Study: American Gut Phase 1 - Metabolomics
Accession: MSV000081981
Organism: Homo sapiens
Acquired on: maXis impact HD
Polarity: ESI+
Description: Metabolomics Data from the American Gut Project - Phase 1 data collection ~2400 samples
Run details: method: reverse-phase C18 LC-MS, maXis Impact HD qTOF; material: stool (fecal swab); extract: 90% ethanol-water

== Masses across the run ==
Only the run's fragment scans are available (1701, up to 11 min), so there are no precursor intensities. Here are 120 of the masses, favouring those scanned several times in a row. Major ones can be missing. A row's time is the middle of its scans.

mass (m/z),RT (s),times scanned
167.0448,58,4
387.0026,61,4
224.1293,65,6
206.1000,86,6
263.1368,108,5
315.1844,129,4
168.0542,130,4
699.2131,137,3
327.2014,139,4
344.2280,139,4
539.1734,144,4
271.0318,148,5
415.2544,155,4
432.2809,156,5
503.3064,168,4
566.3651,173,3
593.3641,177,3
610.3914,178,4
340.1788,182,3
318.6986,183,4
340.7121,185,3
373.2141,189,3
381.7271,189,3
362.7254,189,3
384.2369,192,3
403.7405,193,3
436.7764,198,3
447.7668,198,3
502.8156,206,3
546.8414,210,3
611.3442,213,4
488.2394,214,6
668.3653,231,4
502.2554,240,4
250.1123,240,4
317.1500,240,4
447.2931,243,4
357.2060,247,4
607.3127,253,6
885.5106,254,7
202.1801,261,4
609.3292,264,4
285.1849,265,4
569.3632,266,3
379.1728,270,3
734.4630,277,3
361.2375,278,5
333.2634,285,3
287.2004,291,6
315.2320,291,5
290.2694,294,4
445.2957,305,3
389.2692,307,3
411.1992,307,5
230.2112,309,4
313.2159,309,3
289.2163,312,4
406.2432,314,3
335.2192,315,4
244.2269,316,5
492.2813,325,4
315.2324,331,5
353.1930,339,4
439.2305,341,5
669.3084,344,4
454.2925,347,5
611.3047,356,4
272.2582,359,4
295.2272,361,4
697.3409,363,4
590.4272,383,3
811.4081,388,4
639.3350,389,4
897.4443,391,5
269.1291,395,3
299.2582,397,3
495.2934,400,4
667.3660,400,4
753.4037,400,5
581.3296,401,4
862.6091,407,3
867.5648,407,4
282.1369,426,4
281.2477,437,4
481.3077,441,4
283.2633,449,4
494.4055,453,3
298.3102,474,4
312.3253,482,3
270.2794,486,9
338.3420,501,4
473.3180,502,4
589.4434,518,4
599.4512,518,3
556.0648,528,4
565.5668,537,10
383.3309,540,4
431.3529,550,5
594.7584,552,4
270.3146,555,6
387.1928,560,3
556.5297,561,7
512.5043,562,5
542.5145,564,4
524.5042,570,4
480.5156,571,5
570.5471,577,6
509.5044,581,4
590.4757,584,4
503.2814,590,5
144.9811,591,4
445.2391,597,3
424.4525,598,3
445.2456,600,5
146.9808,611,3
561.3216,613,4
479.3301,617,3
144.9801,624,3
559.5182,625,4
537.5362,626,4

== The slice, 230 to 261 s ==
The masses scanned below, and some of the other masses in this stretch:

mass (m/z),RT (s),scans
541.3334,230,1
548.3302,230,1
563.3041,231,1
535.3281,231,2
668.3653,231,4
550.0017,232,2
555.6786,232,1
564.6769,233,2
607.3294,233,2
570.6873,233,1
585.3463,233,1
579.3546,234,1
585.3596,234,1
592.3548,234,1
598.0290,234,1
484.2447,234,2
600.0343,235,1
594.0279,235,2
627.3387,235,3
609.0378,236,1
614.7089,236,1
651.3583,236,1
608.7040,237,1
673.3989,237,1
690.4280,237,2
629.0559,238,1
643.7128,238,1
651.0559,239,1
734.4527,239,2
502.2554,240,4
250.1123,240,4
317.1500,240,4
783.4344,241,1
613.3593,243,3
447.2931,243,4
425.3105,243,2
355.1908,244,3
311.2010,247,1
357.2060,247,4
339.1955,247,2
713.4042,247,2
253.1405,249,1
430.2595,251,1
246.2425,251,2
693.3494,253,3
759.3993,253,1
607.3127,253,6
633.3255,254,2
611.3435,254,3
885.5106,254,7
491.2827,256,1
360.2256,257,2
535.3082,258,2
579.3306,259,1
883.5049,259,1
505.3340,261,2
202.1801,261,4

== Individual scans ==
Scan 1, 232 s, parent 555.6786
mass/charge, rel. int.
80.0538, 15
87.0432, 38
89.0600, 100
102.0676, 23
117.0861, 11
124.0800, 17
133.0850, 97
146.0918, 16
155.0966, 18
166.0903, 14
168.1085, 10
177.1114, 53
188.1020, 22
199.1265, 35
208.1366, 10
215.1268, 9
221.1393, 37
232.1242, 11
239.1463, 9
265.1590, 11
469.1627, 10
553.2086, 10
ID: By mass alone: 146.0918 C5H12N3O2+, 89.0600 C4H9O2+, 87.0432 C4H7O2+. Commonly read as 89.0600 (polyethylene glycol unit), though other structures fit.

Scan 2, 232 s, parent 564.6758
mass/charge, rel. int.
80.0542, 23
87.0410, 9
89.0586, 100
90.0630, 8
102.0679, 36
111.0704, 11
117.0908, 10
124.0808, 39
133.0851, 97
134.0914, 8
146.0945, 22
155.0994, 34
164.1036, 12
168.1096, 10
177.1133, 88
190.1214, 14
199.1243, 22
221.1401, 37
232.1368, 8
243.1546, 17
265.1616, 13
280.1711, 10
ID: By mass alone: 89.0586 C4H9O2+. Commonly read as 89.0586 (polyethylene glycol unit), though other structures fit.

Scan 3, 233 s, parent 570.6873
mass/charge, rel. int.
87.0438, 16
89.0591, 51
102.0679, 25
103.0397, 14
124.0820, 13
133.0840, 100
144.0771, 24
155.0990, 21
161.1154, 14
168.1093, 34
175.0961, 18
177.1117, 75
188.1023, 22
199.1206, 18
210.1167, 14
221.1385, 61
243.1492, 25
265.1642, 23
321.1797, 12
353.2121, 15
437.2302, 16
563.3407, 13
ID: By mass alone: 103.0397 C4H7O3+, 89.0591 C4H9O2+, 87.0438 C4H7O2+. Commonly read as 89.0591 (polyethylene glycol unit), though other structures fit.

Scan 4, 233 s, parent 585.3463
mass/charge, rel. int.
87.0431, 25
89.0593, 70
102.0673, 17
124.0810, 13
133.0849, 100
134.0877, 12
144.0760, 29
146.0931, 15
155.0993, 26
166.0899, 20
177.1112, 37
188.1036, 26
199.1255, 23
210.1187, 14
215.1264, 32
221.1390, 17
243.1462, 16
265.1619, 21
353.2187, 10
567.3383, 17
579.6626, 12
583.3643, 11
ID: C27H53O13+; most likely C27H52O13 as [M+H]+. No structure assigned.
Possible structures for C27H52O13 [M+H]+ (probability):
  O=C(O)CCCCCCCC(=O)OCCOCCOCCOCCOCCOCCOCCOCCOCCO (in silico) 10%
  C#CCOCCOCCOCCOCCOCCOCCOCCOCCOCCOCCOCCOCCO 6%
  not listed 84%
Peaks:
  87.0431: C4H7O2+
  89.0593: C4H9O2+
  133.0849: C6H13O3+
  177.1112: C8H17O4+
  215.1264: C11H19O4+
  221.1390: C10H21O5+
  567.3383: C27H51O12+ loss of H2O

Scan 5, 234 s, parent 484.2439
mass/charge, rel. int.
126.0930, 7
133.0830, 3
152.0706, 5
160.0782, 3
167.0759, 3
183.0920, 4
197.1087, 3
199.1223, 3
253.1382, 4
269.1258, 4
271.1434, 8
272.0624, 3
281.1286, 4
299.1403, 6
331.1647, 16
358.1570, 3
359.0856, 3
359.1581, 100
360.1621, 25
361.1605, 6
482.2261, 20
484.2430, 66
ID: Ion formula C26H34N3O6+; adduct and structure open. A better scan would help confirm this.
Peaks:
  152.0706: C8H10NO2+
  253.1382: C9H21N2O6+
  271.1434: C16H19N2O2+
  299.1403: C17H19N2O3+
  331.1647: C18H23N2O4+
  359.1581: C19H23N2O5+
  484.2430: C26H34N3O6+ (precursor)

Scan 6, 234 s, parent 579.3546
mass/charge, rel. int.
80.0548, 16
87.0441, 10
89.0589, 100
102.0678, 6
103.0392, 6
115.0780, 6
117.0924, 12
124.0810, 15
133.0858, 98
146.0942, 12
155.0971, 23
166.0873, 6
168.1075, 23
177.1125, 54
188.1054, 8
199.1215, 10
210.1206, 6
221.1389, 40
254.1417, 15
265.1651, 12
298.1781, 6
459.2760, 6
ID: Ion formula probably C32H51O9+. A better scan would help confirm this.
Peaks:
  87.0441: C4H7O2+
  103.0392: C4H7O3+
  265.1651: C12H25O6+
  459.2760: C27H39O6+

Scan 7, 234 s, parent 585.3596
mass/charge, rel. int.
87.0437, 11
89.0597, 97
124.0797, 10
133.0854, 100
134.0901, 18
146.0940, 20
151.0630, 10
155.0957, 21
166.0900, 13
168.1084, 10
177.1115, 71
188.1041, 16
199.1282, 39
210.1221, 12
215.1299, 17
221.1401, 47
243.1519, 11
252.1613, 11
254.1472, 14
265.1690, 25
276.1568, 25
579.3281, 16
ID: By mass alone: 89.0597 C4H9O2+, 87.0437 C4H7O2+. Commonly read as 89.0597 (polyethylene glycol unit), though other structures fit.

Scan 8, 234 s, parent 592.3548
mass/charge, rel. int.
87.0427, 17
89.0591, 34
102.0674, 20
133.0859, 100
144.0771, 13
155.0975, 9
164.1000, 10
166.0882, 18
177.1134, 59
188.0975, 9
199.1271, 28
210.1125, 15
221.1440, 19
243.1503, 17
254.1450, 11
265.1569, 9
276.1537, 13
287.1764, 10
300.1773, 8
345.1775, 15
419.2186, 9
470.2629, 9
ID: By mass alone: 133.0859 C6H13O3+, 89.0591 C4H9O2+. Commonly read as 133.0859 (polyethylene glycol unit), 89.0591 (polyethylene glycol unit), though other structures fit.

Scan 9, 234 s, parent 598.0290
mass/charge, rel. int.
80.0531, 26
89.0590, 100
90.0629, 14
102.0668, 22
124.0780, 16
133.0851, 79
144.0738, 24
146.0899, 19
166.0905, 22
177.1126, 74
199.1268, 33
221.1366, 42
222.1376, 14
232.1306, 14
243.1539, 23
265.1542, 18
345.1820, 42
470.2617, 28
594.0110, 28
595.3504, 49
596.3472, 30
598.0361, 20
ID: By mass alone: 89.0590 C4H9O2+. Commonly read as 89.0590 (polyethylene glycol unit), though other structures fit.

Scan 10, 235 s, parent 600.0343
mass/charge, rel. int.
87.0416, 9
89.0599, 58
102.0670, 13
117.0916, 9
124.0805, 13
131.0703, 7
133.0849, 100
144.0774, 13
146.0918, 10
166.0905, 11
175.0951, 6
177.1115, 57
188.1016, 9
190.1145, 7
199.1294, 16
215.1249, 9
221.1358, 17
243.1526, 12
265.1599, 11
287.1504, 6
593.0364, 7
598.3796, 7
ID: By mass alone: 146.0918 C5H12N3O2+, 131.0703 C6H11O3+, 117.0916 C6H13O2+, 89.0599 C4H9O2+. Commonly read as 89.0599 (polyethylene glycol unit), though other structures fit.

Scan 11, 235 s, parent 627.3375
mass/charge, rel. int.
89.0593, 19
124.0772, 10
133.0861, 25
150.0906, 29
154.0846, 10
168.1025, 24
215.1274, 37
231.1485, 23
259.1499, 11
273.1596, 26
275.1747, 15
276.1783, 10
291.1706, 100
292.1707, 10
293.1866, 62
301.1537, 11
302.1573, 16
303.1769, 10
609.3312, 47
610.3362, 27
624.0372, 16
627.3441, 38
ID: C33H47N4O8+; most likely C33H46N4O8 as [M+H]+. No structure assigned.
Peaks:
  150.0906: C9H12NO+
  168.1025: C9H14NO2+
  231.1485: C14H19N2O+
  273.1596: C16H21N2O2+
  275.1747: C16H23N2O2+
  291.1706: C16H23N2O3+
  292.1707: C20H22NO+
  293.1866: C16H25N2O3+
  301.1537: C17H21N2O3+
  302.1573: C12H22N4O5+•
  610.3362: C33H46N4O7+•
  627.3441: C33H47N4O8+ (precursor)

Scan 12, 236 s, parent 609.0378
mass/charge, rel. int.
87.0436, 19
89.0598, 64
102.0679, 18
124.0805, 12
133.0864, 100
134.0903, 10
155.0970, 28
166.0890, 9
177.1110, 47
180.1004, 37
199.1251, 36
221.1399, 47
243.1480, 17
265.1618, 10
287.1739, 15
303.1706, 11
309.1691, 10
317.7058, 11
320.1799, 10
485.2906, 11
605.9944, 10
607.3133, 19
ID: By mass alone: 133.0864 C6H13O3+, 89.0598 C4H9O2+, 87.0436 C4H7O2+. Commonly read as 133.0864 (polyethylene glycol unit), 89.0598 (polyethylene glycol unit), though other structures fit.

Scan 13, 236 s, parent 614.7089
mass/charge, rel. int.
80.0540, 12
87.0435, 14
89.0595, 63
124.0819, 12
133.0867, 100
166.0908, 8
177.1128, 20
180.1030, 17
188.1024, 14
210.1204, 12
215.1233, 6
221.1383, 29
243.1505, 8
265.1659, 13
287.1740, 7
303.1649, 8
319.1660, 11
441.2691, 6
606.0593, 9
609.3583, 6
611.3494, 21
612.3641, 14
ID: By mass alone: 89.0595 C4H9O2+, 87.0435 C4H7O2+. Commonly read as 89.0595 (polyethylene glycol unit), though other structures fit.

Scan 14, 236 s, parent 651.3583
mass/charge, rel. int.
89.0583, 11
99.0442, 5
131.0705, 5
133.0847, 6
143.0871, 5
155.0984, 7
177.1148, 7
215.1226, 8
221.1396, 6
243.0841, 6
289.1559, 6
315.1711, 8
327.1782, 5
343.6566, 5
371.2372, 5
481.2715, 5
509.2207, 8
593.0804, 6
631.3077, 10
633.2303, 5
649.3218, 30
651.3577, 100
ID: Ion formula probably C29H56NaO14+. This ion alone may not settle the call.

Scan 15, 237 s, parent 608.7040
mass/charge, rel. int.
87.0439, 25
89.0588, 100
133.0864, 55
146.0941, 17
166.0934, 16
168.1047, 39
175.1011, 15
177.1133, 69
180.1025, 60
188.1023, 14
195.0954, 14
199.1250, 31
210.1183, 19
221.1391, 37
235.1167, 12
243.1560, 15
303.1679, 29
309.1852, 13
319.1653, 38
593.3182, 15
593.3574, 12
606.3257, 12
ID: By mass alone: 133.0864 C6H13O3+, 89.0588 C4H9O2+, 87.0439 C4H7O2+. Commonly read as 133.0864 (polyethylene glycol unit), 89.0588 (polyethylene glycol unit), though other structures fit.

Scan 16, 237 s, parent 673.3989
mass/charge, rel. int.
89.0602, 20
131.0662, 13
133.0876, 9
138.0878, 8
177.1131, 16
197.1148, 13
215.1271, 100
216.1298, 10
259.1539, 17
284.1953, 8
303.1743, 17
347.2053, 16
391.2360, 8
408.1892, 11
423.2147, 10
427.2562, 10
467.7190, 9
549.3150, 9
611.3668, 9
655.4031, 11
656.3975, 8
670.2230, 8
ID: Ion formula probably C31H61O15+. A better scan would help confirm this.
Possible structures for C31H60O15 [M+H]+ (probability):
  C#CCOCCOCCOCCOCCOCCOCCOCCOCCOCCOCCOCCOCCOCCOCCO 10%
  not listed 90%
Peaks:
  89.0602: C4H9O2+
  215.1271: C11H19O4+
  259.1539: C13H23O5+
  303.1743: C22H23O+
  347.2053: C17H31O7+

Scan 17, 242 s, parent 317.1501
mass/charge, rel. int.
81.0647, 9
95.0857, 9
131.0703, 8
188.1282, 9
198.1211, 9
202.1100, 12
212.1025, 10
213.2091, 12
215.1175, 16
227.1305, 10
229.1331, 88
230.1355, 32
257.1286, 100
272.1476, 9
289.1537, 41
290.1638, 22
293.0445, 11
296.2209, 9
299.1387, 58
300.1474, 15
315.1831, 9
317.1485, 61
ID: C17H21N2O4+; most likely C17H20N2O4 as [M+H]+. No structure assigned.
Peaks:
  95.0857: C7H11+
  131.0703: C6H11O3+
  202.1100: C12H14N2O+•
  215.1175: C13H15N2O+
  229.1331: C14H17N2O+ loss of C3H4O3
  257.1286: C15H17N2O2+ loss of C2H4O2
  289.1537: C16H21N2O3+ loss of CO
  299.1387: C17H19N2O3+ loss of H2O
  300.1474: C17H20N2O3+•
  317.1485: C17H21N2O4+ (precursor)

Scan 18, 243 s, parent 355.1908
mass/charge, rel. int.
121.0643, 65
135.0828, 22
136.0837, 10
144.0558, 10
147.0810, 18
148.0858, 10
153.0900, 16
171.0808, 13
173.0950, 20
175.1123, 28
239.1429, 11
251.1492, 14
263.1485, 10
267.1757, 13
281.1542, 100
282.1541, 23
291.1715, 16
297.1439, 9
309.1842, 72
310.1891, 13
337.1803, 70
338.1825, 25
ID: Ion formula C22H27O4+; adduct and structure open.
Peaks:
  121.0643: C8H9O+
  147.0810: C10H11O+
  153.0900: C9H13O2+
  171.0808: C12H11O+
  173.0950: C12H13O+
  175.1123: C12H15O+
  239.1429: C17H19O+
  281.1542: C19H21O2+ loss of C3H6O2
  309.1842: C21H25O2+ loss of CH2O2
  337.1803: C22H25O3+ loss of H2O

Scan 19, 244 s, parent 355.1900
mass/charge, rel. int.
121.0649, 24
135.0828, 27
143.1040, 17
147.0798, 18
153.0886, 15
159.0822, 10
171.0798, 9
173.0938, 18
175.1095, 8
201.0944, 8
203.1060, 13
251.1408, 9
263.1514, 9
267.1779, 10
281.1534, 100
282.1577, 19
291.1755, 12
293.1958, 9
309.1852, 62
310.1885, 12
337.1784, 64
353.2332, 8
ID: Ion formula C22H27O4+; adduct and structure open.
Peaks:
  121.0649: C8H9O+
  147.0798: C10H11O+
  171.0798: C12H11O+
  203.1060: C13H15O2+
  281.1534: C19H21O2+ loss of C3H6O2
  291.1755: C21H23O+ loss of CH2O2 + H2O
  309.1852: C21H25O2+ loss of CH2O2
  337.1784: C22H25O3+ loss of H2O

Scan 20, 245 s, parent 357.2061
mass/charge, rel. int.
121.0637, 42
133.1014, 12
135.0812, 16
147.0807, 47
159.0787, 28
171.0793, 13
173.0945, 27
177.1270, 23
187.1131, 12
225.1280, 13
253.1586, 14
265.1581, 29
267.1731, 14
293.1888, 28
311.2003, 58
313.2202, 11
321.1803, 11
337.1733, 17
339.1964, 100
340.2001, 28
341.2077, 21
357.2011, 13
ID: C22H29O4+; most likely C22H28O4 as [M+H]+. No structure assigned.
Possible structures for C22H28O4 [M+H]+ (probability):
  CC(C(=O)O)C1CCC2C3CCC4=CC(=O)C=CC4(C)C3C(=O)CC12C 8%
  CC1CC2C3CCC4=CC(=O)C=CC4(C)C3CCC2(C)C1C(=O)C(=O)O 5%
  CC(C(=O)O)C1CCC2C3CCC4=CC(=O)C=CC4(C)C3CC(=O)C12C (in silico) 5%
  CC1CC2C3CCC4=CC(=O)C=CC4(C)C34OC4CC2(C)C1C(=O)CO 4%
  not listed 78%
Peaks:
  121.0637: C8H9O+
  133.1014: C10H13+
  147.0807: C10H11O+
  171.0793: C12H11O+
  177.1270: C12H17O+
  225.1280: C16H17O+
  253.1586: C18H21O+
  265.1581: C19H21O+ loss of C3H8O3
  267.1731: C19H23O+ loss of C3H6O3
  293.1888: C21H25O+ loss of CH2O2 + H2O
  311.2003: C21H27O2+ loss of CH2O2
  339.1964: C22H27O3+ loss of H2O
  357.2011: C22H29O4+ (precursor)

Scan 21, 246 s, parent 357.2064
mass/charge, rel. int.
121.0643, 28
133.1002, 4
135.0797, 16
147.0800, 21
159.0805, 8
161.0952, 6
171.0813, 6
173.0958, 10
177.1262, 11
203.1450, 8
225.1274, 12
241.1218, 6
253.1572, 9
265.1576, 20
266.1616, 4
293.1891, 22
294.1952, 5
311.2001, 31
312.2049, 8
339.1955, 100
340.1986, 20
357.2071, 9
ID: Ion formula C22H29O4+; adduct and structure open. Class: Steroids and steroid derivatives.
Peaks:
  121.0643: C8H9O+
  133.1002: C10H13+
  135.0797: C9H11O+
  147.0800: C10H11O+
  159.0805: C11H11O+
  161.0952: C11H13O+
  173.0958: C12H13O+
  177.1262: C12H17O+
  225.1274: C16H17O+
  241.1218: C16H17O2+
  253.1572: C18H21O+
  265.1576: C19H21O+ loss of C3H8O3
  293.1891: C21H25O+ loss of CH2O2 + H2O
  311.2001: C21H27O2+ loss of CH2O2
  339.1955: C22H27O3+ loss of H2O
  357.2071: C22H29O4+ (precursor)

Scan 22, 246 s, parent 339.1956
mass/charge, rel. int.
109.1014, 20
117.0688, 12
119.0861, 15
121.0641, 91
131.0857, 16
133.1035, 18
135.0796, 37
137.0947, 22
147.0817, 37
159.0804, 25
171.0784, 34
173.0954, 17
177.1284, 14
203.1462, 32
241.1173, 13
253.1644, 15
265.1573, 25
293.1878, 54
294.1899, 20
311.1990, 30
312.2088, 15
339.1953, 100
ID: Elutes with scan 20, and together they fit one molecule, C22H28O4, as [M+H]+ there and [M+H-H2O]+ here. That would make the ion C22H27O3+.
Possible structures for C22H26O3 [M+H]+ (probability):
  CC12C=CC(=O)C=C1C=CC1C2CCC2(C)C1CCC21CCC(=O)O1 20%
  CC12C=CC(=O)C=C1CCC1C2C=CC2(C)C1CCC21CCC(=O)O1 6%
  C=C1CC2C3CCC4=CC(=O)C=CC4(C)C3=CCC2(C)C1(O)C(C)=O 5%
  not listed 69%
Peaks:
  109.1014: C8H13+
  117.0688: C9H9+
  119.0861: C9H11+
  121.0641: C8H9O+
  131.0857: C10H11+
  135.0796: C9H11O+
  159.0804: C11H11O+
  173.0954: C12H13O+
  265.1573: C19H21O+ loss of C3H6O2
  293.1878: C21H25O+ loss of CH2O2
  311.1990: C21H27O2+ loss of CO
  339.1953: C22H27O3+ (precursor)

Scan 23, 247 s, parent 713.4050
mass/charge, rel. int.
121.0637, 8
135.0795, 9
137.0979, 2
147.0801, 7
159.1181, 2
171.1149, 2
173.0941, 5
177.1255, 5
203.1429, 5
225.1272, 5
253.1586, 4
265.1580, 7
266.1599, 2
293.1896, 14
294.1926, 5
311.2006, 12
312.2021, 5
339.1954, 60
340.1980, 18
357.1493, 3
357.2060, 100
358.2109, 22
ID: Elutes with scan 20, and together they fit one molecule, C22H28O4, as [M+H]+ there and [2M+H]+ here. So this ion is probably C44H57O8+.
Peaks:
  121.0637: C8H9O+
  135.0795: C9H11O+
  147.0801: C10H11O+
  203.1429: C14H19O+
  225.1272: C16H17O+
  265.1580: C19H21O+
  293.1896: C21H25O+
  311.2006: C21H27O2+
  339.1954: C22H27O3+
  357.2060: C22H29O4+

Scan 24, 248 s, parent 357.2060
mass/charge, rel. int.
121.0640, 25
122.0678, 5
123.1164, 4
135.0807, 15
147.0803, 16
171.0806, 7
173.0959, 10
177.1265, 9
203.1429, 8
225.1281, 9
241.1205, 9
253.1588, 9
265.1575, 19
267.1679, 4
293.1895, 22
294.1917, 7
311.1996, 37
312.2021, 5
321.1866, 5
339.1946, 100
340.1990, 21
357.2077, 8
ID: Ion formula C22H29O4+; adduct and structure open. Class: Steroids and steroid derivatives.
Peaks:
  121.0640: C8H9O+
  123.1164: C9H15+
  135.0807: C9H11O+
  147.0803: C10H11O+
  171.0806: C12H11O+
  173.0959: C12H13O+
  177.1265: C12H17O+
  203.1429: C14H19O+
  225.1281: C16H17O+
  241.1205: C16H17O2+
  253.1588: C18H21O+
  265.1575: C19H21O+ loss of C3H8O3
  293.1895: C21H25O+ loss of CH2O2 + H2O
  311.1996: C21H27O2+ loss of CH2O2
  339.1946: C22H27O3+ loss of H2O
  357.2077: C22H29O4+ (precursor)

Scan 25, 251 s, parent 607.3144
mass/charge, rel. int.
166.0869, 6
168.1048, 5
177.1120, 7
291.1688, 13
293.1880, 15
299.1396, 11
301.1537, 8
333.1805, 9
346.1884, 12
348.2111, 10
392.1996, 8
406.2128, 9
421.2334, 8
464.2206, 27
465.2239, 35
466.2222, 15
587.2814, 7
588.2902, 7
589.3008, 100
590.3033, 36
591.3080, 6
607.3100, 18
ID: C33H43N4O7+; most likely C33H42N4O7 as [M+H]+. No structure assigned.
Peaks:
  166.0869: C9H12NO2+
  291.1688: C16H23N2O3+
  299.1396: C17H19N2O3+
  301.1537: C17H21N2O3+
  333.1805: C18H25N2O4+
  346.1884: C19H26N2O4+•
  348.2111: C15H30N3O6+
  406.2128: C24H28N3O3+
  421.2334: C22H33N2O6+
  464.2206: C31H30NO3+
  465.2239: C28H33O6+
  466.2222: C27H32NO6+
  589.3008: C33H41N4O6+ loss of H2O
  607.3100: C33H43N4O7+ (precursor)

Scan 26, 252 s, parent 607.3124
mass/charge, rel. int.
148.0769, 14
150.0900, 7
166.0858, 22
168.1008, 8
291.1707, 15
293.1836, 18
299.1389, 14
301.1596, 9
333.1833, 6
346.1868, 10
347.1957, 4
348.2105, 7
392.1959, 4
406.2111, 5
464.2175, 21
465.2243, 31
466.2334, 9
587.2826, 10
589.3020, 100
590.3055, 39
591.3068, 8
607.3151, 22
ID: C33H43N4O7+; most likely C33H42N4O7 as [M+H]+. No structure assigned.
Peaks:
  166.0858: C9H12NO2+
  168.1008: C9H14NO2+
  291.1707: C16H23N2O3+
  293.1836: C16H25N2O3+
  299.1389: C17H19N2O3+
  301.1596: C22H21O+
  333.1833: C23H25O2+
  346.1868: C16H28NO7+
  348.2105: C15H30N3O6+
  392.1959: C23H26N3O3+
  406.2111: C24H28N3O3+
  464.2175: C26H30N3O5+
  465.2243: C28H33O6+
  466.2334: C26H32N3O5+
  589.3020: C33H41N4O6+ loss of H2O
  607.3151: C33H43N4O7+ (precursor)

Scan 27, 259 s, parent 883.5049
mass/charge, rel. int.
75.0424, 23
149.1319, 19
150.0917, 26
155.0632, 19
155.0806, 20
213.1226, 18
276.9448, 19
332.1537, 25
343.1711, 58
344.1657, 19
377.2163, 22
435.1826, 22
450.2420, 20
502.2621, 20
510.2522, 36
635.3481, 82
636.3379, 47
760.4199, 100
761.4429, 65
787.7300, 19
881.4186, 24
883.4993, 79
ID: By mass alone: 150.0917 C9H12NO+, 149.1319 C11H17+.

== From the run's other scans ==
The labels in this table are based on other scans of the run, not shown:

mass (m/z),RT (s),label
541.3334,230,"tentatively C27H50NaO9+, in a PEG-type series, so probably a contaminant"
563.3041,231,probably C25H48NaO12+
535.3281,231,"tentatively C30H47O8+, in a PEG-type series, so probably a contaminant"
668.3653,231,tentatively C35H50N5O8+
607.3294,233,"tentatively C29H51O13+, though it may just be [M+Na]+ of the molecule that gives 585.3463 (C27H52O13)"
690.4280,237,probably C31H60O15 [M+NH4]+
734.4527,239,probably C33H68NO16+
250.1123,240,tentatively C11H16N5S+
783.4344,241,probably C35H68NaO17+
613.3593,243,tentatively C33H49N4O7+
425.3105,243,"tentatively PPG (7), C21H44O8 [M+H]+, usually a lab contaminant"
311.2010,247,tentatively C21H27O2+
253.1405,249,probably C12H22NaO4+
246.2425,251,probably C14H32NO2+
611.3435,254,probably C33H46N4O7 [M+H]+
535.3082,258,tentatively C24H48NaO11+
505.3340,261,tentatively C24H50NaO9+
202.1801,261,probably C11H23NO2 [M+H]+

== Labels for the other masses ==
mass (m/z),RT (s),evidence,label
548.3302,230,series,"probably a PEG-type polymer or detergent, one of a series 44.026 Da apart in neutral mass"
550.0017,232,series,"probably a PEG-type polymer or detergent, one of a series 44.026 Da apart in neutral mass"
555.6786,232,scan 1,not assigned
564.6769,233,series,"probably a PEG-type polymer or detergent, one of a series 44.026 Da apart in neutral mass"
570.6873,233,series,"probably a PEG-type polymer or detergent, one of a series 44.026 Da apart in neutral mass"
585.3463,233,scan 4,probably C27H52O13 [M+H]+
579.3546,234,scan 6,"tentatively C32H51O9+, in a PEG-type series, so probably a contaminant"
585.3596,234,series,"probably a PEG-type polymer or detergent, one of a series 44.026 Da apart in neutral mass"
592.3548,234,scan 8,not assigned
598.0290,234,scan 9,not assigned
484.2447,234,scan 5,probably C26H34N3O6+
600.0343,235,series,"probably a PEG-type polymer or detergent, one of a series 44.026 Da apart in neutral mass"
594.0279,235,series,"probably a PEG-type polymer or detergent, one of a series 44.026 Da apart in neutral mass"
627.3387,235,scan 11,probably C33H46N4O8 [M+H]+
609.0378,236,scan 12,not assigned
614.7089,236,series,"probably a PEG-type polymer or detergent, one of a series 44.026 Da apart in neutral mass"
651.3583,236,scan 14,tentatively C29H56NaO14+
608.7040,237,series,"probably a PEG-type polymer or detergent, one of a series 44.026 Da apart in neutral mass"
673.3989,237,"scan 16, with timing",probably [M+H]+ of the molecule that gives 690.4280 (C31H60O15)
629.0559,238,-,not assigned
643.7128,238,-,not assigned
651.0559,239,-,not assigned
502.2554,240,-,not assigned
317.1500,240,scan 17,probably C17H20N2O4 [M+H]+
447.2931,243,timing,"probably [M+Na]+ of the molecule that gives 425.3105 (tentatively PPG (7)), usually a lab contaminant"
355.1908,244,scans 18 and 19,C22H27O4+
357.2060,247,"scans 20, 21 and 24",probably C22H28O4 [M+H]+
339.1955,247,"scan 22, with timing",probably [M+H-H2O]+ of the molecule that gives 357.2060 (C22H28O4)
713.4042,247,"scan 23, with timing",probably [2M+H]+ of the molecule that gives 357.2060 (C22H28O4)
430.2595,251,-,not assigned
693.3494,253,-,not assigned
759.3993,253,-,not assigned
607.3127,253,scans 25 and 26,probably C33H42N4O7 [M+H]+
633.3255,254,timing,probably [M+Na]+ of the molecule that gives 611.3435 (C33H46N4O7)
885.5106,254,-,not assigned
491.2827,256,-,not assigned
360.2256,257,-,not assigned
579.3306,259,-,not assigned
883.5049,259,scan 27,not assigned

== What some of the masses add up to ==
- At 237 s, 2 masses probably come from one molecule, C31H60O15: 690.4280 [M+NH4]+ and 673.3989 [M+H]+.
- At 243 s, 2 masses probably come from one molecule, tentatively PPG (7) (C21H44O8), usually a lab contaminant: 425.3105 [M+H]+ and 447.2931 [M+Na]+.
- At 247 s, 3 masses probably come from one molecule, C22H28O4: 357.2060 [M+H]+, 339.1955 [M+H-H2O]+ and 713.4042 [2M+H]+.
- At 254 s, 2 masses probably come from one molecule, C33H46N4O7: 611.3435 [M+H]+ and 633.3255 [M+Na]+.